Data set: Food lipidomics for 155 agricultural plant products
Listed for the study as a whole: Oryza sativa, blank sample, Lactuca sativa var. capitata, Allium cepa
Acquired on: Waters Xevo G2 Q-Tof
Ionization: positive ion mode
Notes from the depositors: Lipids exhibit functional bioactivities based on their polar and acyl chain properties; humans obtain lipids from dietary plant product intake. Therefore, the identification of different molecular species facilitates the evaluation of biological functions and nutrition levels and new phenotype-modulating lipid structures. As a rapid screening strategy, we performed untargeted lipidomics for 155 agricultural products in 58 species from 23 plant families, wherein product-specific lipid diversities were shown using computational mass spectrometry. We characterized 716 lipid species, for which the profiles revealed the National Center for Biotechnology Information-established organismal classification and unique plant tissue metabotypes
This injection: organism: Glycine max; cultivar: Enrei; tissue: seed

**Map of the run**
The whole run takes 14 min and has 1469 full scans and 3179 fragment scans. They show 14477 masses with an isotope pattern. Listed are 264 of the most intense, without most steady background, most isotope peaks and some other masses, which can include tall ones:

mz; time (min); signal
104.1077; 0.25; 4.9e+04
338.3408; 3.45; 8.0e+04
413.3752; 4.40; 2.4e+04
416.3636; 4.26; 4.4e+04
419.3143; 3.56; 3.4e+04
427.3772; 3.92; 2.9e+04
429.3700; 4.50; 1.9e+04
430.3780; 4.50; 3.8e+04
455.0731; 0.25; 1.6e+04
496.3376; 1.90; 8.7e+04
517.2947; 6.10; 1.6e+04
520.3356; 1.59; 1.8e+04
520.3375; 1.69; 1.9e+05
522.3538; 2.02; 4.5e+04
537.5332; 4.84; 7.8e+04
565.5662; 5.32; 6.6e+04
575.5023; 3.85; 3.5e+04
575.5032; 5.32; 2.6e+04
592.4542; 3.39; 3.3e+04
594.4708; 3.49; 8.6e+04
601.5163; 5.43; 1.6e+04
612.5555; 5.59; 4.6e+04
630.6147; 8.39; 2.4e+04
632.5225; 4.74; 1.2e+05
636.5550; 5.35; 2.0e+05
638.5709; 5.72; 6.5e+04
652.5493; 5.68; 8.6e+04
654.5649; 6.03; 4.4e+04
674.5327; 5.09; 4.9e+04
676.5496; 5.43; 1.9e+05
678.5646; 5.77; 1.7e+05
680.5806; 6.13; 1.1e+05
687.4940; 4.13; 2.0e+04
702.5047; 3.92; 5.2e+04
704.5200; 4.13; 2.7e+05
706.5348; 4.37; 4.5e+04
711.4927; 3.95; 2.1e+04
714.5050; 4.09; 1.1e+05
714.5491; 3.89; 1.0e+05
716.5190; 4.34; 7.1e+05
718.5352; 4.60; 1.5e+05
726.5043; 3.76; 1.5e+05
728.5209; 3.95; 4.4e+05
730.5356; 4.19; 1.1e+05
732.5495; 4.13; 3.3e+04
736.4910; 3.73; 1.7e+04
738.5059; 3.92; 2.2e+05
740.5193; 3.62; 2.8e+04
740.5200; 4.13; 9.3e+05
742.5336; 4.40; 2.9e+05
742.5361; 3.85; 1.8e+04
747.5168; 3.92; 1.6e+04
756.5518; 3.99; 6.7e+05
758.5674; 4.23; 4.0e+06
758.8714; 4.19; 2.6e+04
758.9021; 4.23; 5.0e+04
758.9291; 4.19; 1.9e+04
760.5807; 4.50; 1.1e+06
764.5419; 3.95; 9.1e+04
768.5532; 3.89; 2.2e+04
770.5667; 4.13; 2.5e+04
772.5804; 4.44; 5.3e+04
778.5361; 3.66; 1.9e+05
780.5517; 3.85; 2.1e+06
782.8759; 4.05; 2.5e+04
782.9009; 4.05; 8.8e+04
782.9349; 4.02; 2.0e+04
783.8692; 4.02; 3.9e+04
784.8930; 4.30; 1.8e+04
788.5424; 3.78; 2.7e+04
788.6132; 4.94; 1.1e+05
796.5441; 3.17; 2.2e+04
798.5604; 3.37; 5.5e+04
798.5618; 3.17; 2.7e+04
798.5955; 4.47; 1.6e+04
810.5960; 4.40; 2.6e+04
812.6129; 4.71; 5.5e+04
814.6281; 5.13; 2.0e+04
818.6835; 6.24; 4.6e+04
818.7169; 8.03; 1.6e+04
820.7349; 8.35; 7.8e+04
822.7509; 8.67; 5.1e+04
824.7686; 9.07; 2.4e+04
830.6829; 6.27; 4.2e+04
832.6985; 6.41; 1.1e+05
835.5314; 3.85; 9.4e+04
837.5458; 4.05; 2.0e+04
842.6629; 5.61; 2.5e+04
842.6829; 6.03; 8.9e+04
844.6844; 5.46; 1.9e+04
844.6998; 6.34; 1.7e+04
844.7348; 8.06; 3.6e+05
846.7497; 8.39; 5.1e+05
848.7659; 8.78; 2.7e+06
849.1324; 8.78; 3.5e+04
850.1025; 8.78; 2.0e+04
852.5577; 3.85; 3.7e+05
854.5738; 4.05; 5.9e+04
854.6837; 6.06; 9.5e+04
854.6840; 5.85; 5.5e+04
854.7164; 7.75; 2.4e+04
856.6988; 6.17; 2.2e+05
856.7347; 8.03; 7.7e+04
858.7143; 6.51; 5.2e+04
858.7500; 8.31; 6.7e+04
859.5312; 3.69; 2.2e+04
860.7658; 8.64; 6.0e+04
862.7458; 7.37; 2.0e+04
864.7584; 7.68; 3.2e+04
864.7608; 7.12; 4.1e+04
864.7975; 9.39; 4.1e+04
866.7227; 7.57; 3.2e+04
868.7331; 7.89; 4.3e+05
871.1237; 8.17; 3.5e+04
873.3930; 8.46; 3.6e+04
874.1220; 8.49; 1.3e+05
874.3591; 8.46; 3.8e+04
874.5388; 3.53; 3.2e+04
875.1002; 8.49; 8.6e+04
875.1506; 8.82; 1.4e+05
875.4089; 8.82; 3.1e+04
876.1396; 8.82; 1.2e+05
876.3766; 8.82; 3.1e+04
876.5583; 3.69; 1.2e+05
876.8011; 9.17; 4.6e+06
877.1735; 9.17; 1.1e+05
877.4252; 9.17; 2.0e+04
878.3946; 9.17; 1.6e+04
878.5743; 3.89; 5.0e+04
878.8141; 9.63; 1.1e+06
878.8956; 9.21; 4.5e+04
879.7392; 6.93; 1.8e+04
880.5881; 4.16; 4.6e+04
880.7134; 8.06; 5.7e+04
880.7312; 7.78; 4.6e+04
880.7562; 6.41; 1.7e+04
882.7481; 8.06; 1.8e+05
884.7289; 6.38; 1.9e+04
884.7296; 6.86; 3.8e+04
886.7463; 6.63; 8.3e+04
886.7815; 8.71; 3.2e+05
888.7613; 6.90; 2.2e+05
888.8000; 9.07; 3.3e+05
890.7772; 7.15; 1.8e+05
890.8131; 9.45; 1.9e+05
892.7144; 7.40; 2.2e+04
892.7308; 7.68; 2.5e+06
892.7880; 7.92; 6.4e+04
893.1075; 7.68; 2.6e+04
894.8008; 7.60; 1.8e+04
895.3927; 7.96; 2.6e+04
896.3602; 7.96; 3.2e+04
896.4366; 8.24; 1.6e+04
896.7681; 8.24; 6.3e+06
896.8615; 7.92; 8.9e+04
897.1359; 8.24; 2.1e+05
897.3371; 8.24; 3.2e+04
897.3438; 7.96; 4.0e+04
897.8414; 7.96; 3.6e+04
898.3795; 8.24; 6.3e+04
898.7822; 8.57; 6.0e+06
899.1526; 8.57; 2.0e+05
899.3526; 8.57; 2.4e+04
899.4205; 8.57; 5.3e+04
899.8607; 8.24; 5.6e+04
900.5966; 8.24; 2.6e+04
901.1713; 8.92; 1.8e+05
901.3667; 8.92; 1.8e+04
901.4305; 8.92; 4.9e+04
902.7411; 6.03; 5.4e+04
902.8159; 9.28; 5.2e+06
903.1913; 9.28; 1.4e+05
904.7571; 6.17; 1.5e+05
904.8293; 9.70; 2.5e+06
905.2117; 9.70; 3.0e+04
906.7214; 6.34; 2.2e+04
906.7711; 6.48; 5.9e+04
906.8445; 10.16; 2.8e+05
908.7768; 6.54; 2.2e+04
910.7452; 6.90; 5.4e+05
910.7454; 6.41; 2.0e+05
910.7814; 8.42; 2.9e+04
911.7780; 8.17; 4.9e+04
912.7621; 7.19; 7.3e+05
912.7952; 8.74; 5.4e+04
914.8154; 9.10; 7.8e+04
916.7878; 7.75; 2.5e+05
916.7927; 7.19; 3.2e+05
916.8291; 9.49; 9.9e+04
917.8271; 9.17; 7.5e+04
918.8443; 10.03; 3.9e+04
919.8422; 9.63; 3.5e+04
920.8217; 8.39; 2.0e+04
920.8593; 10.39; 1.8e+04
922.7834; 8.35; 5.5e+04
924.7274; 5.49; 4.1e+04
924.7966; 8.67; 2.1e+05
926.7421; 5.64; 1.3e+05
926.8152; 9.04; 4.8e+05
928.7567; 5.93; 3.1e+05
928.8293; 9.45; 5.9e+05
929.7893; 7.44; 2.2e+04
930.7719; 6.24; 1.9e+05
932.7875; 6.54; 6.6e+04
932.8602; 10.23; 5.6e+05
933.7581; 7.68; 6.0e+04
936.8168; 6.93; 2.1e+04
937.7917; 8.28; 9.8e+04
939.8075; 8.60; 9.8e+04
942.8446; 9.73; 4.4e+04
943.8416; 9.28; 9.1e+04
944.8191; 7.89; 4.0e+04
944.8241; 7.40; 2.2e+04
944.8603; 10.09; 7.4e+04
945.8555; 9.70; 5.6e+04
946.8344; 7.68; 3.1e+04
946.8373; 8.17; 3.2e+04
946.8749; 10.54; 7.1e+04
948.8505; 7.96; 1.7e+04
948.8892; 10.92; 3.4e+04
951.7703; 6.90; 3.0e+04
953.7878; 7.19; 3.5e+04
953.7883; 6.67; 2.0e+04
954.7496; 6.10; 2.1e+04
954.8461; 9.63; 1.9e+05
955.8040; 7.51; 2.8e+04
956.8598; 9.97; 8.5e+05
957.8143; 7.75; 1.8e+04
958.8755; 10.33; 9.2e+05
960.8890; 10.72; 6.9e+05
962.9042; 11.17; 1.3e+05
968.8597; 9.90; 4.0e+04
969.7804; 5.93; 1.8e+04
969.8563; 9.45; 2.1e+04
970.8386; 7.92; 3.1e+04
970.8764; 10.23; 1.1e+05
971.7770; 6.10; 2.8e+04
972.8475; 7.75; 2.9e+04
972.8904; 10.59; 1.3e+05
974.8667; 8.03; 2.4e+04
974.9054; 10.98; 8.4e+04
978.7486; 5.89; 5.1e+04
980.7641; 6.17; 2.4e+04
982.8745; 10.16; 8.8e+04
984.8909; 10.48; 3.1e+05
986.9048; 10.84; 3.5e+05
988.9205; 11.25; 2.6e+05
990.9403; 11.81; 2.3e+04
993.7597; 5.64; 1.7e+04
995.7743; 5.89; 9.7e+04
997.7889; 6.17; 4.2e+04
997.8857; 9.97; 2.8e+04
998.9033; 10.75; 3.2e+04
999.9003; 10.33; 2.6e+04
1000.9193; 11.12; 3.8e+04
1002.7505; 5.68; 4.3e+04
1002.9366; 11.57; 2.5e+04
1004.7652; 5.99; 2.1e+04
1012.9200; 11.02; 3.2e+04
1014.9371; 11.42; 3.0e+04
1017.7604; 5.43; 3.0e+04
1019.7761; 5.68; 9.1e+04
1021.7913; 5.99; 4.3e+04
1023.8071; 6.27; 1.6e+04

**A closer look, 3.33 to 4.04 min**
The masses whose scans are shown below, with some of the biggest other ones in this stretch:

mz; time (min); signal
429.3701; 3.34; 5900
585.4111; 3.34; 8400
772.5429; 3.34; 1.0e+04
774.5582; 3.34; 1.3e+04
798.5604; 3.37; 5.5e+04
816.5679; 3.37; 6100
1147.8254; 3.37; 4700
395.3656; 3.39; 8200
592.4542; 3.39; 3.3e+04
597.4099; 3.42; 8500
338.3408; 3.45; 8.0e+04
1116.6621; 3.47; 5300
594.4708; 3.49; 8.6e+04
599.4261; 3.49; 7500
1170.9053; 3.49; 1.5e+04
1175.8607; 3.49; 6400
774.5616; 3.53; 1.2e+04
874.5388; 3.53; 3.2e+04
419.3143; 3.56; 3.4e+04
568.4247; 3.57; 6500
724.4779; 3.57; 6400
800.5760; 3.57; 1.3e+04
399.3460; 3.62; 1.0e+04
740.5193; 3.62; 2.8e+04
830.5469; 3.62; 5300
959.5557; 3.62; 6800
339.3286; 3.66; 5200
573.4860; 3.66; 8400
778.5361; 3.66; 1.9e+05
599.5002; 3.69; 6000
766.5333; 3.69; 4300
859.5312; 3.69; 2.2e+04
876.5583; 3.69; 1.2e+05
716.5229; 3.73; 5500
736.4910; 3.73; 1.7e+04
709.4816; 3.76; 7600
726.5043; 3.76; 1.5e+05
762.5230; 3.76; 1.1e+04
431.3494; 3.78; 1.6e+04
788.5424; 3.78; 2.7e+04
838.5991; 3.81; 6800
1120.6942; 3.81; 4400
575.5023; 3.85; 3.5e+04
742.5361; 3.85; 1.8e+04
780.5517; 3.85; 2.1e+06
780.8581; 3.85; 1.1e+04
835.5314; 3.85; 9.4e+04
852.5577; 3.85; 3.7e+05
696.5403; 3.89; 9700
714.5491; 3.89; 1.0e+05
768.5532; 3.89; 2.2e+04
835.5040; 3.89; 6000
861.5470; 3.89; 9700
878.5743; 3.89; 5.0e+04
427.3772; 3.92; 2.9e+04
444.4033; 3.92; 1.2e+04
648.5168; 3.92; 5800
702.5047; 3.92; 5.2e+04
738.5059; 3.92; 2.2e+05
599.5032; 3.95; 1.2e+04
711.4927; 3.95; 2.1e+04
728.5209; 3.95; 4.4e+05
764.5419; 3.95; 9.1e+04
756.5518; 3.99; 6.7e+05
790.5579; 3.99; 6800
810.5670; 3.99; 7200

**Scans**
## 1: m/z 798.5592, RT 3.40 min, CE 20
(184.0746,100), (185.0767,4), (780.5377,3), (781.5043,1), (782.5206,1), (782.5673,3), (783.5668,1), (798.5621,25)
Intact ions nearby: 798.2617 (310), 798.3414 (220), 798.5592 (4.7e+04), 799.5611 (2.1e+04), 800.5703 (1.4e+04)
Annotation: Ion C44H81NO9P+, likely [M+H]+ of C44H80NO9P; structure open. Confidence 0.92.

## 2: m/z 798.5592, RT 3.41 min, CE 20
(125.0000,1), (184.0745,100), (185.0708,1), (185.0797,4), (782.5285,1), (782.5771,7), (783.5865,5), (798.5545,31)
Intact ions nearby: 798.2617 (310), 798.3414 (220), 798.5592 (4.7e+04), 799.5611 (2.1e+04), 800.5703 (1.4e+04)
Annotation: Ion C44H81NO9P+, likely [M+H]+ of C44H80NO9P; structure open. Confidence 0.92.

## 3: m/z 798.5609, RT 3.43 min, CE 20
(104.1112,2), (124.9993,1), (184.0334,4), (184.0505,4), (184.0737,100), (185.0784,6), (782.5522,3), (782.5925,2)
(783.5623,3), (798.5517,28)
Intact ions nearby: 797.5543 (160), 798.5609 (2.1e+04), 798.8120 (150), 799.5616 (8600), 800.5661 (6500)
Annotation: Ion C44H81NO9P+, likely [M+H]+ of C44H80NO9P; structure open. Confidence 0.92.
Annotated peaks:
  m/z 184.0737 C5H15NO4P+

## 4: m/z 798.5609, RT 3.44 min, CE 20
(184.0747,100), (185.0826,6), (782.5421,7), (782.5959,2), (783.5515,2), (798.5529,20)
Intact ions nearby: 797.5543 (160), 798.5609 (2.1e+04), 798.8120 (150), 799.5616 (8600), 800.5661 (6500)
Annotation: Ion C44H81NO9P+, likely [M+H]+ of C44H80NO9P; structure open. Confidence 0.91.
Annotated peaks:
  m/z 184.0747 C12H10NO+

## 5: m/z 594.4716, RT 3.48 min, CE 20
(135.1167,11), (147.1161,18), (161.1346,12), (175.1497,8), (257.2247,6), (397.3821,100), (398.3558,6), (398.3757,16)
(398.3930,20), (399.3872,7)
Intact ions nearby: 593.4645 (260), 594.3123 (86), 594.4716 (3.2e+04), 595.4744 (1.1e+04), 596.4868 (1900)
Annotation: [M+NH4]+ of C35H60O6. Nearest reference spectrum Daucosterol, CCC(CCC(C)C1CCC2C3CC=C4CC(OC5OC(CO)C(O)C(O)C5O)CCC4(C)C3CCC12C)C(C)C; the fit is partial, so an isomer is as likely.
Annotated peaks:
  m/z 135.1167 C10H15+
  m/z 397.3821 C29H49+
  m/z 398.3930 C29H50+•

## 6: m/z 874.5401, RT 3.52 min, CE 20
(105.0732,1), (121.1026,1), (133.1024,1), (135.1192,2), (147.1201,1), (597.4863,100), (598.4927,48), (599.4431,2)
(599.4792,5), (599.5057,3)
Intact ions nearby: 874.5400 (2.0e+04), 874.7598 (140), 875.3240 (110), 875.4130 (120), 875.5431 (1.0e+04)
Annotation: Composition C45H81NO13P+; not identified further. Confidence 1.00. Class: Glycerophospholipids.
Annotated peaks:
  m/z 598.4927 C35H69NO4P+

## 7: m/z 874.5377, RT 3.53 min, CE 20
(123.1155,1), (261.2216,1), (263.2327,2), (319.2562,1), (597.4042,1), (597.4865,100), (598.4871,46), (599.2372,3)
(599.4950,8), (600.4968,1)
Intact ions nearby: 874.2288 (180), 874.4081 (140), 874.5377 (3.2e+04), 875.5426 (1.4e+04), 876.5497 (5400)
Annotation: Level 3: PI 36:5 | C45H77O13P | [M+NH4]+. Sum composition; the individual chains are not resolved.

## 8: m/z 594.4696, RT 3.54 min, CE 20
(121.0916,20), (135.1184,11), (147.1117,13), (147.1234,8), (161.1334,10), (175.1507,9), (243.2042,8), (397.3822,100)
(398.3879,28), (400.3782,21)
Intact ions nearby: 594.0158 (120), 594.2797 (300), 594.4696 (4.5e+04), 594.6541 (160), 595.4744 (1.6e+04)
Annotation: Composition C35H64NO6+; not identified further. Confidence 0.98.
Annotated peaks:
  m/z 161.1334 C12H17+
  m/z 397.3822 C29H49+
  m/z 400.3782 C24H50NO3+

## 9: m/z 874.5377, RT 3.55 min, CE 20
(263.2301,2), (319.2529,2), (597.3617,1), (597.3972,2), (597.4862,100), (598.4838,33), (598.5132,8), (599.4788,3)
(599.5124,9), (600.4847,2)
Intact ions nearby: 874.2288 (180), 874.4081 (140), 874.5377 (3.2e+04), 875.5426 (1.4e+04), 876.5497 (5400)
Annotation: Composition C45H81NO13P+; not identified further. Confidence 1.00.

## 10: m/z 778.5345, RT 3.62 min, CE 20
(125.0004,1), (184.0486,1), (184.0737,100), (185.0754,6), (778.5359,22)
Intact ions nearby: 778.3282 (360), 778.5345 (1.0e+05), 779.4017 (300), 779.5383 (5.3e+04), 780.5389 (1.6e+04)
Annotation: Ion C44H77NO8P+, likely [M+H]+ of C44H76NO8P; structure open. Confidence 0.96.
Annotated peaks:
  m/z 184.0737 C5H15NO4P+
  m/z 778.5359 precursor

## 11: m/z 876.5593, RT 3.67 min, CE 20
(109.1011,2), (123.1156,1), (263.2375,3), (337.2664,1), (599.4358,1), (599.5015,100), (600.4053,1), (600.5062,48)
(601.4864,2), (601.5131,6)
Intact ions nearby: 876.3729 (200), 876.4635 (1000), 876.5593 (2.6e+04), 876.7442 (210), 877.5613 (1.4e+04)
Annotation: [M+NH4]+ of PI 36:4, C45H79O13P (rule-based lipid annotation).
Annotated peaks:
  m/z 599.5015 C39H67O4+

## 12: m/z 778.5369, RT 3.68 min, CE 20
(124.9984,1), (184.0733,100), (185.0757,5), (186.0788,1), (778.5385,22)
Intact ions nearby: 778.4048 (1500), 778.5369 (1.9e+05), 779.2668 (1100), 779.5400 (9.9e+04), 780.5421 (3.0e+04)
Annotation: Ion C44H77NO8P+, likely [M+H]+ of C44H76NO8P; structure open. Confidence 0.96.
Annotated peaks:
  m/z 184.0733 C5H15NO4P+
  m/z 778.5385 precursor

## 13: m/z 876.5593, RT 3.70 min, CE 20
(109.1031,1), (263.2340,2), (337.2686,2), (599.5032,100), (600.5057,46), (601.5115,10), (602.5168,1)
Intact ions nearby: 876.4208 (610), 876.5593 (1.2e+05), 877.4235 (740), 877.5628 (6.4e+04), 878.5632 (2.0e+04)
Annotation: [M+NH4]+ of PI 36:4, C45H79O13P (rule-based lipid annotation).
Annotated peaks:
  m/z 599.5032 C39H67O4+

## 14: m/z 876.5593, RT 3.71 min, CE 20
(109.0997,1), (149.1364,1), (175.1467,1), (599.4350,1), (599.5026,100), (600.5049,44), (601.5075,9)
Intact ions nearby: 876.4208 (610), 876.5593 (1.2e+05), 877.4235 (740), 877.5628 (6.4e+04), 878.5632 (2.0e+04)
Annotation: PI 36:4, C45H79O13P, [M+NH4]+; phosphatidylinositol by its class-specific fragments.
Annotated peaks:
  m/z 599.5026 C39H67O4+

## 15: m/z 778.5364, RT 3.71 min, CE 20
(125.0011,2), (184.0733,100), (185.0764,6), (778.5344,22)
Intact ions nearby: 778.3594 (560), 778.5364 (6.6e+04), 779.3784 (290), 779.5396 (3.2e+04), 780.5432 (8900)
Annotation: Ion C44H77NO8P+, likely [M+H]+ of C44H76NO8P; structure open. Confidence 0.96. Class: Glycerophospholipids.
Annotated peaks:
  m/z 184.0733 C5H15NO4P+
  m/z 778.5344 precursor

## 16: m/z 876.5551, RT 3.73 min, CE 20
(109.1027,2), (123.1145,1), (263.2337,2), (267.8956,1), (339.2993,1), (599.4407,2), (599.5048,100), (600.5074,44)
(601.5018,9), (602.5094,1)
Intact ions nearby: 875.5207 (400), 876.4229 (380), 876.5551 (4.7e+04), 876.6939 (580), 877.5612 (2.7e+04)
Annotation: Fragments are those of a phosphatidylinositol. Mass fits PI 36:4, C45H79O13P, as [M+NH4]+. Sum composition; the individual chains are not resolved.
Annotated peaks:
  m/z 599.5048 C39H67O4+

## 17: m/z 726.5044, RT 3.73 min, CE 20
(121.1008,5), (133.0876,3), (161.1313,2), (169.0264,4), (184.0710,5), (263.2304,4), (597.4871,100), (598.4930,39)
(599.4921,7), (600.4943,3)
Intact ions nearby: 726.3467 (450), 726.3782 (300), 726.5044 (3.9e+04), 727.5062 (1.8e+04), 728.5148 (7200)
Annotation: Composition C40H73NO8P+; not identified further. Confidence 0.98.
Annotated peaks:
  m/z 121.1008 C9H13+
  m/z 169.0264 C4H10O5P+

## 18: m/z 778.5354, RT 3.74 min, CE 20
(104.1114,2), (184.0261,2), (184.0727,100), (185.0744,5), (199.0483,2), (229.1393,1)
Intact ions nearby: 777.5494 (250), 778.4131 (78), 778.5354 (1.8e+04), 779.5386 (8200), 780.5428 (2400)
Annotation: [M+H]+ of PC 36:6, C44H76NO8P (rule-based lipid annotation). Sum composition; the individual chains are not resolved.
Annotated peaks:
  m/z 184.0727 C5H15NO4P+

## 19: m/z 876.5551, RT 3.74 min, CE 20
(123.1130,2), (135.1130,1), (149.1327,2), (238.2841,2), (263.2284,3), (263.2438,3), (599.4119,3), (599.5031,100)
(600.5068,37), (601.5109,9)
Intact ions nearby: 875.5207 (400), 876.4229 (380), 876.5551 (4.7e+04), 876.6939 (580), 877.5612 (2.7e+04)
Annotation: [M+NH4]+ of PI 36:4, C45H79O13P (rule-based lipid annotation).
Annotated peaks:
  m/z 599.5031 C39H67O4+

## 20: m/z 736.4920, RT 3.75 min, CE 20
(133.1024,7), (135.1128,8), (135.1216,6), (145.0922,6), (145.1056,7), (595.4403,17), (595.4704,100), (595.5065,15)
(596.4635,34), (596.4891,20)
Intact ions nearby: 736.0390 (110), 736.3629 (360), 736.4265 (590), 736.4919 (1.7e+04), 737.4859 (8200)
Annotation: phosphatidylethanolamine; PE 36:6; C41H70NO8P; [M+H]+.
Annotated peaks:
  m/z 595.5065 C40H67O3+

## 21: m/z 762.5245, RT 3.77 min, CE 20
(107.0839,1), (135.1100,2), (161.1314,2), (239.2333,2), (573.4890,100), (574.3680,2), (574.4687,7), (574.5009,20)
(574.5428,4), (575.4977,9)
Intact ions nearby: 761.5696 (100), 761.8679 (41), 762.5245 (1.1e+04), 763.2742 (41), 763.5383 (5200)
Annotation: Ion formula probably C40H77NO10P+. Confidence 0.88. Class: Glycerophospholipids. This scan alone may not settle the call.
Annotated peaks:
  m/z 573.4890 C37H65O4+
  m/z 574.4687 C32H64NO7+
  m/z 574.5009 C33H68NO6+
  m/z 574.5428 C34H72NO5+

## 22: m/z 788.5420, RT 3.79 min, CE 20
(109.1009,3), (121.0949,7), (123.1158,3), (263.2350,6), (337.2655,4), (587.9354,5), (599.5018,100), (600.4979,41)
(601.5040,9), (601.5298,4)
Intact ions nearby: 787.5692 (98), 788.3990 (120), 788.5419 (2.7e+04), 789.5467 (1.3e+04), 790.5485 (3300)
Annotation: Composition C42H79NO10P+; not identified further. This scan alone may not settle the call. Confidence 0.95.
Annotated peaks:
  m/z 599.5018 C39H67O4+
  m/z 600.4979 C38H66NO4+

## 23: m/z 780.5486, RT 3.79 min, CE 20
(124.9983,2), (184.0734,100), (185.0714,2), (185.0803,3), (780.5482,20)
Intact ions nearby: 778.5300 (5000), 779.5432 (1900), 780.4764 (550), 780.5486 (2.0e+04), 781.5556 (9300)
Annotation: Ion C44H79NO8P+, likely [M+H]+ of C44H78NO8P; structure open. Confidence 1.00. Class: Glycerophospholipids.
Annotated peaks:
  m/z 184.0734 C5H15NO4P+
  m/z 780.5482 precursor

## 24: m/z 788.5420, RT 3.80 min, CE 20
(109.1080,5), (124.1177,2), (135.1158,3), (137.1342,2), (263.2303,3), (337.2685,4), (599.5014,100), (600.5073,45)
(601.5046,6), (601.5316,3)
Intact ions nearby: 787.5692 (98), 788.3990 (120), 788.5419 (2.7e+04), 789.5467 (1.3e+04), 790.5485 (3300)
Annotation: [M+NH4]+ of PG 36:4, C42H75O10P (rule-based lipid annotation). Only the total of carbons and double bonds is known.
Annotated peaks:
  m/z 599.5014 C39H67O4+

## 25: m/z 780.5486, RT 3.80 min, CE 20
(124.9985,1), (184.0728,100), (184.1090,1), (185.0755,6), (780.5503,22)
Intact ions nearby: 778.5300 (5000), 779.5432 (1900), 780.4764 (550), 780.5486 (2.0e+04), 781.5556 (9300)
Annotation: Ion C44H79NO8P+, likely [M+H]+ of C44H78NO8P; structure open. Confidence 0.99. Class: Glycerophospholipids.
Annotated peaks:
  m/z 184.0728 C5H15NO4P+
  m/z 780.5503 precursor

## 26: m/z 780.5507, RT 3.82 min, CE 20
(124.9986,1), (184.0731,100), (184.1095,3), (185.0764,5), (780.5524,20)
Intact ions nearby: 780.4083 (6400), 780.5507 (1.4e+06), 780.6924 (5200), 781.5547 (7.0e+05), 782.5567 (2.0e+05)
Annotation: Ion C44H79NO8P+, likely [M+H]+ of C44H78NO8P; structure open. Confidence 0.99.
Annotated peaks:
  m/z 184.0731 C5H15NO4P+
  m/z 780.5524 precursor

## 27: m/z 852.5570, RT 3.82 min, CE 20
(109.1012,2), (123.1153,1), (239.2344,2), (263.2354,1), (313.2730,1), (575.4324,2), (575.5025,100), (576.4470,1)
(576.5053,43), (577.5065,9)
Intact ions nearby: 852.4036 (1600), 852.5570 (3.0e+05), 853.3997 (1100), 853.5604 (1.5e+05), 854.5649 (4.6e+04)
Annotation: Level 3: PI 34:2 | C43H79O13P | [M+NH4]+.
Annotated peaks:
  m/z 575.5025 C37H67O4+

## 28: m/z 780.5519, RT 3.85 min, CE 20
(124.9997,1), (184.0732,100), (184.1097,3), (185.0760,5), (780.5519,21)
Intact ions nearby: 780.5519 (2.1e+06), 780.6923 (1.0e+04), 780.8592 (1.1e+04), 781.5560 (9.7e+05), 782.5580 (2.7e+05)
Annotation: Ion C44H79NO8P+, likely [M+H]+ of C44H78NO8P; structure open. Confidence 0.99. Class: Glycerophospholipids.
Annotated peaks:
  m/z 184.0732 C5H15NO4P+
  m/z 780.5519 precursor

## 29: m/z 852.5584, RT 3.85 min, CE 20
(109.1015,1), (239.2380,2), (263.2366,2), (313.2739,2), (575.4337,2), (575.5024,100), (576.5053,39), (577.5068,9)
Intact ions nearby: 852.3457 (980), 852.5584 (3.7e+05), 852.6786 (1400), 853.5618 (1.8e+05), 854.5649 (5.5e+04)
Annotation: PI 34:2, C43H79O13P, [M+NH4]+; phosphatidylinositol by its class-specific fragments. Sum composition; the individual chains are not resolved.
Annotated peaks:
  m/z 575.5024 C37H67O4+

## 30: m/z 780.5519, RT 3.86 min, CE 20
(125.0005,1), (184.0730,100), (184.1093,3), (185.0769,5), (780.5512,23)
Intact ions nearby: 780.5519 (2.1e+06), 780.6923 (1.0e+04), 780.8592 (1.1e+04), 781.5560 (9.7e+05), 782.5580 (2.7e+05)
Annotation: Ion C44H79NO8P+, likely [M+H]+ of C44H78NO8P; structure open. Confidence 0.99.
Annotated peaks:
  m/z 184.0730 C5H15NO4P+
  m/z 780.5512 precursor

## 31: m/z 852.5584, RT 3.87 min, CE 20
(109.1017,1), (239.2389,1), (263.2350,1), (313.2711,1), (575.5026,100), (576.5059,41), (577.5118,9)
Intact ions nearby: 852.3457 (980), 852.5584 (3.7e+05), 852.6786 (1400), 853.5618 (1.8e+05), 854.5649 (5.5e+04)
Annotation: PI 34:2, C43H79O13P, [M+NH4]+; phosphatidylinositol by its class-specific fragments. Sum composition; the individual chains are not resolved.
Annotated peaks:
  m/z 575.5026 C37H67O4+

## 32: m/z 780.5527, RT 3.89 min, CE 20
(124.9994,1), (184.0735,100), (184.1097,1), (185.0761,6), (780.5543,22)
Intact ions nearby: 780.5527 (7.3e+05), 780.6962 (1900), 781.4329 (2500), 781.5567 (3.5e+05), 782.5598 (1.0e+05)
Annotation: Ion C44H79NO8P+, likely [M+H]+ of C44H78NO8P; structure open. Confidence 0.99. Class: Glycerophospholipids.
Annotated peaks:
  m/z 184.0735 C5H15NO4P+
  m/z 780.5543 precursor

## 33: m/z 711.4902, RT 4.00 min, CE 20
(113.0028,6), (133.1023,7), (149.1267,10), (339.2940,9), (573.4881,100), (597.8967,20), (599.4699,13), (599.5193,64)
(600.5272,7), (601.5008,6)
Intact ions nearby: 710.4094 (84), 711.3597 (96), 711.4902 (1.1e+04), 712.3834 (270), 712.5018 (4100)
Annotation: Likely CCCCCC=CCC=CCCCCCCCC(=O)OCC(COP(=O)(O)OC)OC(=O)CCCCCCCC=CCC=CCCCCC or a close isomer (C40H71O8P, [M+H]+). This scan alone may not settle the call. Confidence 0.71.
Annotated peaks:
  m/z 573.4881 C37H65O4+
  m/z 599.4699 C38H63O5+
Structure candidates for C40H71O8P [M+H]+, most likely first:
  0.15 CCCCCC=CCC=CCCCCCCCC(=O)OCC(COP(=O)(O)OC)OC(=O)CCCCCCCC=CCC=CCCCCC
  0.10 CCC=CCC=CCC=CCCCCCCCCCC(=O)OC(COC(=O)CCCCCCCC=CCCCCCC)COP(=O)(O)OC
  0.03 CCCCC=CCCCCCCCC(=O)OCC(COP(=O)(O)OC)OC(=O)CCCCCCCCC=CCC=CCC=CCCCCC
  0.03 CCC=CCC=CCC=CCCCCCC(=O)OC(COC(=O)CCCCCCCCCC=CCCCCCCCC)COP(=O)(O)OC
  0.69 none of these

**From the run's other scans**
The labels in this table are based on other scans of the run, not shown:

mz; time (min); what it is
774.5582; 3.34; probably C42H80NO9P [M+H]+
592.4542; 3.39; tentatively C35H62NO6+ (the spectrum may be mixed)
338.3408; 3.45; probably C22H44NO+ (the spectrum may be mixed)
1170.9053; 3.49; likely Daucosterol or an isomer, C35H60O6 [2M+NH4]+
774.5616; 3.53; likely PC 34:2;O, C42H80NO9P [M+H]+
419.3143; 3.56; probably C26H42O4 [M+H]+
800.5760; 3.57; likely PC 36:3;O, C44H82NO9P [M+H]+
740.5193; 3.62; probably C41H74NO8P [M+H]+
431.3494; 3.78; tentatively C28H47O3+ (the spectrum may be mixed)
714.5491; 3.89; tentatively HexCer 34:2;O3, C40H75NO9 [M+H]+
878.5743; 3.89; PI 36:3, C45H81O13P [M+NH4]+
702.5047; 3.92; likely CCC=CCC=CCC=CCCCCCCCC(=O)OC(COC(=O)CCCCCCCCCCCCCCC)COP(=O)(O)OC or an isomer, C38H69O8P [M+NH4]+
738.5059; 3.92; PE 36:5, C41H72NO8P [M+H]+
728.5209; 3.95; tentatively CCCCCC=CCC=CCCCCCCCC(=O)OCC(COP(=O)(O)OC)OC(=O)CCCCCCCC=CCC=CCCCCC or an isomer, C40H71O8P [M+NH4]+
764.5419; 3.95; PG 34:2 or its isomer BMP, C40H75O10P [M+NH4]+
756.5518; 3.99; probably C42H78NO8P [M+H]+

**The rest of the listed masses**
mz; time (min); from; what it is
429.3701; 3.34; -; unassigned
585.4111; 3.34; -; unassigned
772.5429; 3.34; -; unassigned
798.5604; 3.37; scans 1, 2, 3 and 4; probably C44H80NO9P [M+H]+
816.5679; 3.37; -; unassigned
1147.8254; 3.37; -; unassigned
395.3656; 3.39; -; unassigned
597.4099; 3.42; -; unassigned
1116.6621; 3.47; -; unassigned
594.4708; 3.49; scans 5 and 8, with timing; probably [M+NH4]+ of the molecule that gives 1170.9053 (likely Daucosterol or an isomer)
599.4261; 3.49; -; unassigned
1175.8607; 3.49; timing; probably [2M+Na]+ of the molecule that gives 1170.9053 (likely Daucosterol or an isomer)
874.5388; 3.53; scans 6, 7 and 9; PI 36:5, C45H77O13P [M+NH4]+
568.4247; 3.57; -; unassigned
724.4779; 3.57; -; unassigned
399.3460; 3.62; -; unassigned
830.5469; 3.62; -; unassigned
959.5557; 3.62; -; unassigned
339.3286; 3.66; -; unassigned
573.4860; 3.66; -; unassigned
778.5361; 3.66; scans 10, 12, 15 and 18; PC 36:6, C44H76NO8P [M+H]+
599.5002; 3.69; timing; probably an in-source fragment of the molecule that gives 876.5583 (PI 36:4)
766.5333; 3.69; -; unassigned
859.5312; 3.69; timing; probably [M+H]+ of the molecule that gives 876.5583 (PI 36:4)
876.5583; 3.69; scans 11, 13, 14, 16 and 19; PI 36:4, C45H79O13P [M+NH4]+
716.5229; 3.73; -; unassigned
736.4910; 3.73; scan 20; PE 36:6, C41H70NO8P [M+H]+
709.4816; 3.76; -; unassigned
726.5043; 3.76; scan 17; C40H73NO8P+
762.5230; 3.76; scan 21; tentatively C40H77NO10P+
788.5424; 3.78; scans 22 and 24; PG 36:4 or its isomer BMP, C42H75O10P [M+NH4]+
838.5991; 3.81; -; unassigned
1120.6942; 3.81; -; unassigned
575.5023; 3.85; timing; probably an in-source fragment of the molecule that gives 852.5577 (PI 34:2)
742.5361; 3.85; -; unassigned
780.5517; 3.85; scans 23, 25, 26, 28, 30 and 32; probably C44H78NO8P [M+H]+
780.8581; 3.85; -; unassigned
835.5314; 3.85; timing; probably [M+H]+ of the molecule that gives 852.5577 (PI 34:2)
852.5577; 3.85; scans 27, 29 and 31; PI 34:2, C43H79O13P [M+NH4]+
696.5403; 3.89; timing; probably [M+H-H2O]+ of the molecule that gives 714.5491 (tentatively HexCer 34:2;O3)
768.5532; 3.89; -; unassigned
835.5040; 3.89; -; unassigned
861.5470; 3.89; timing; probably [M+H]+ of the molecule that gives 878.5743 (PI 36:3)
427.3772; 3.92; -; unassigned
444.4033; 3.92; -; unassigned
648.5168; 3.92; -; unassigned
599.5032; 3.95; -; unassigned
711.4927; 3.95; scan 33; likely CCCCCC=CCC=CCCCCCCCC(=O)OCC(COP(=O)(O)OC)OC(=O)CCCCCCCC=CCC=CCCCCC or an isomer, C40H71O8P [M+H]+
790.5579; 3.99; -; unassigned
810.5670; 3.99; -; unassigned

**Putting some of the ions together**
- At 3.49 min, 3 masses probably come from one molecule, likely Daucosterol or an isomer (C35H60O6): 1170.9053 [2M+NH4]+, 594.4708 [M+NH4]+ and 1175.8607 [2M+Na]+.
- At 3.69 min, 3 masses probably come from one molecule, PI 36:4 (C45H79O13P): 876.5583 [M+NH4]+, 859.5312 [M+H]+ and 599.5002 fragment.
- At 3.85 min, 3 masses probably come from one molecule, PI 34:2 (C43H79O13P): 852.5577 [M+NH4]+, 835.5314 [M+H]+ and 575.5023 fragment.
- At 3.89 min, 2 masses probably come from one molecule, PI 36:3 (C45H81O13P): 878.5743 [M+NH4]+ and 861.5470 [M+H]+.
- At 3.89 min, 2 masses probably come from one molecule, tentatively HexCer 34:2;O3 (C40H75NO9): 714.5491 [M+H]+ and 696.5403 [M+H-H2O]+.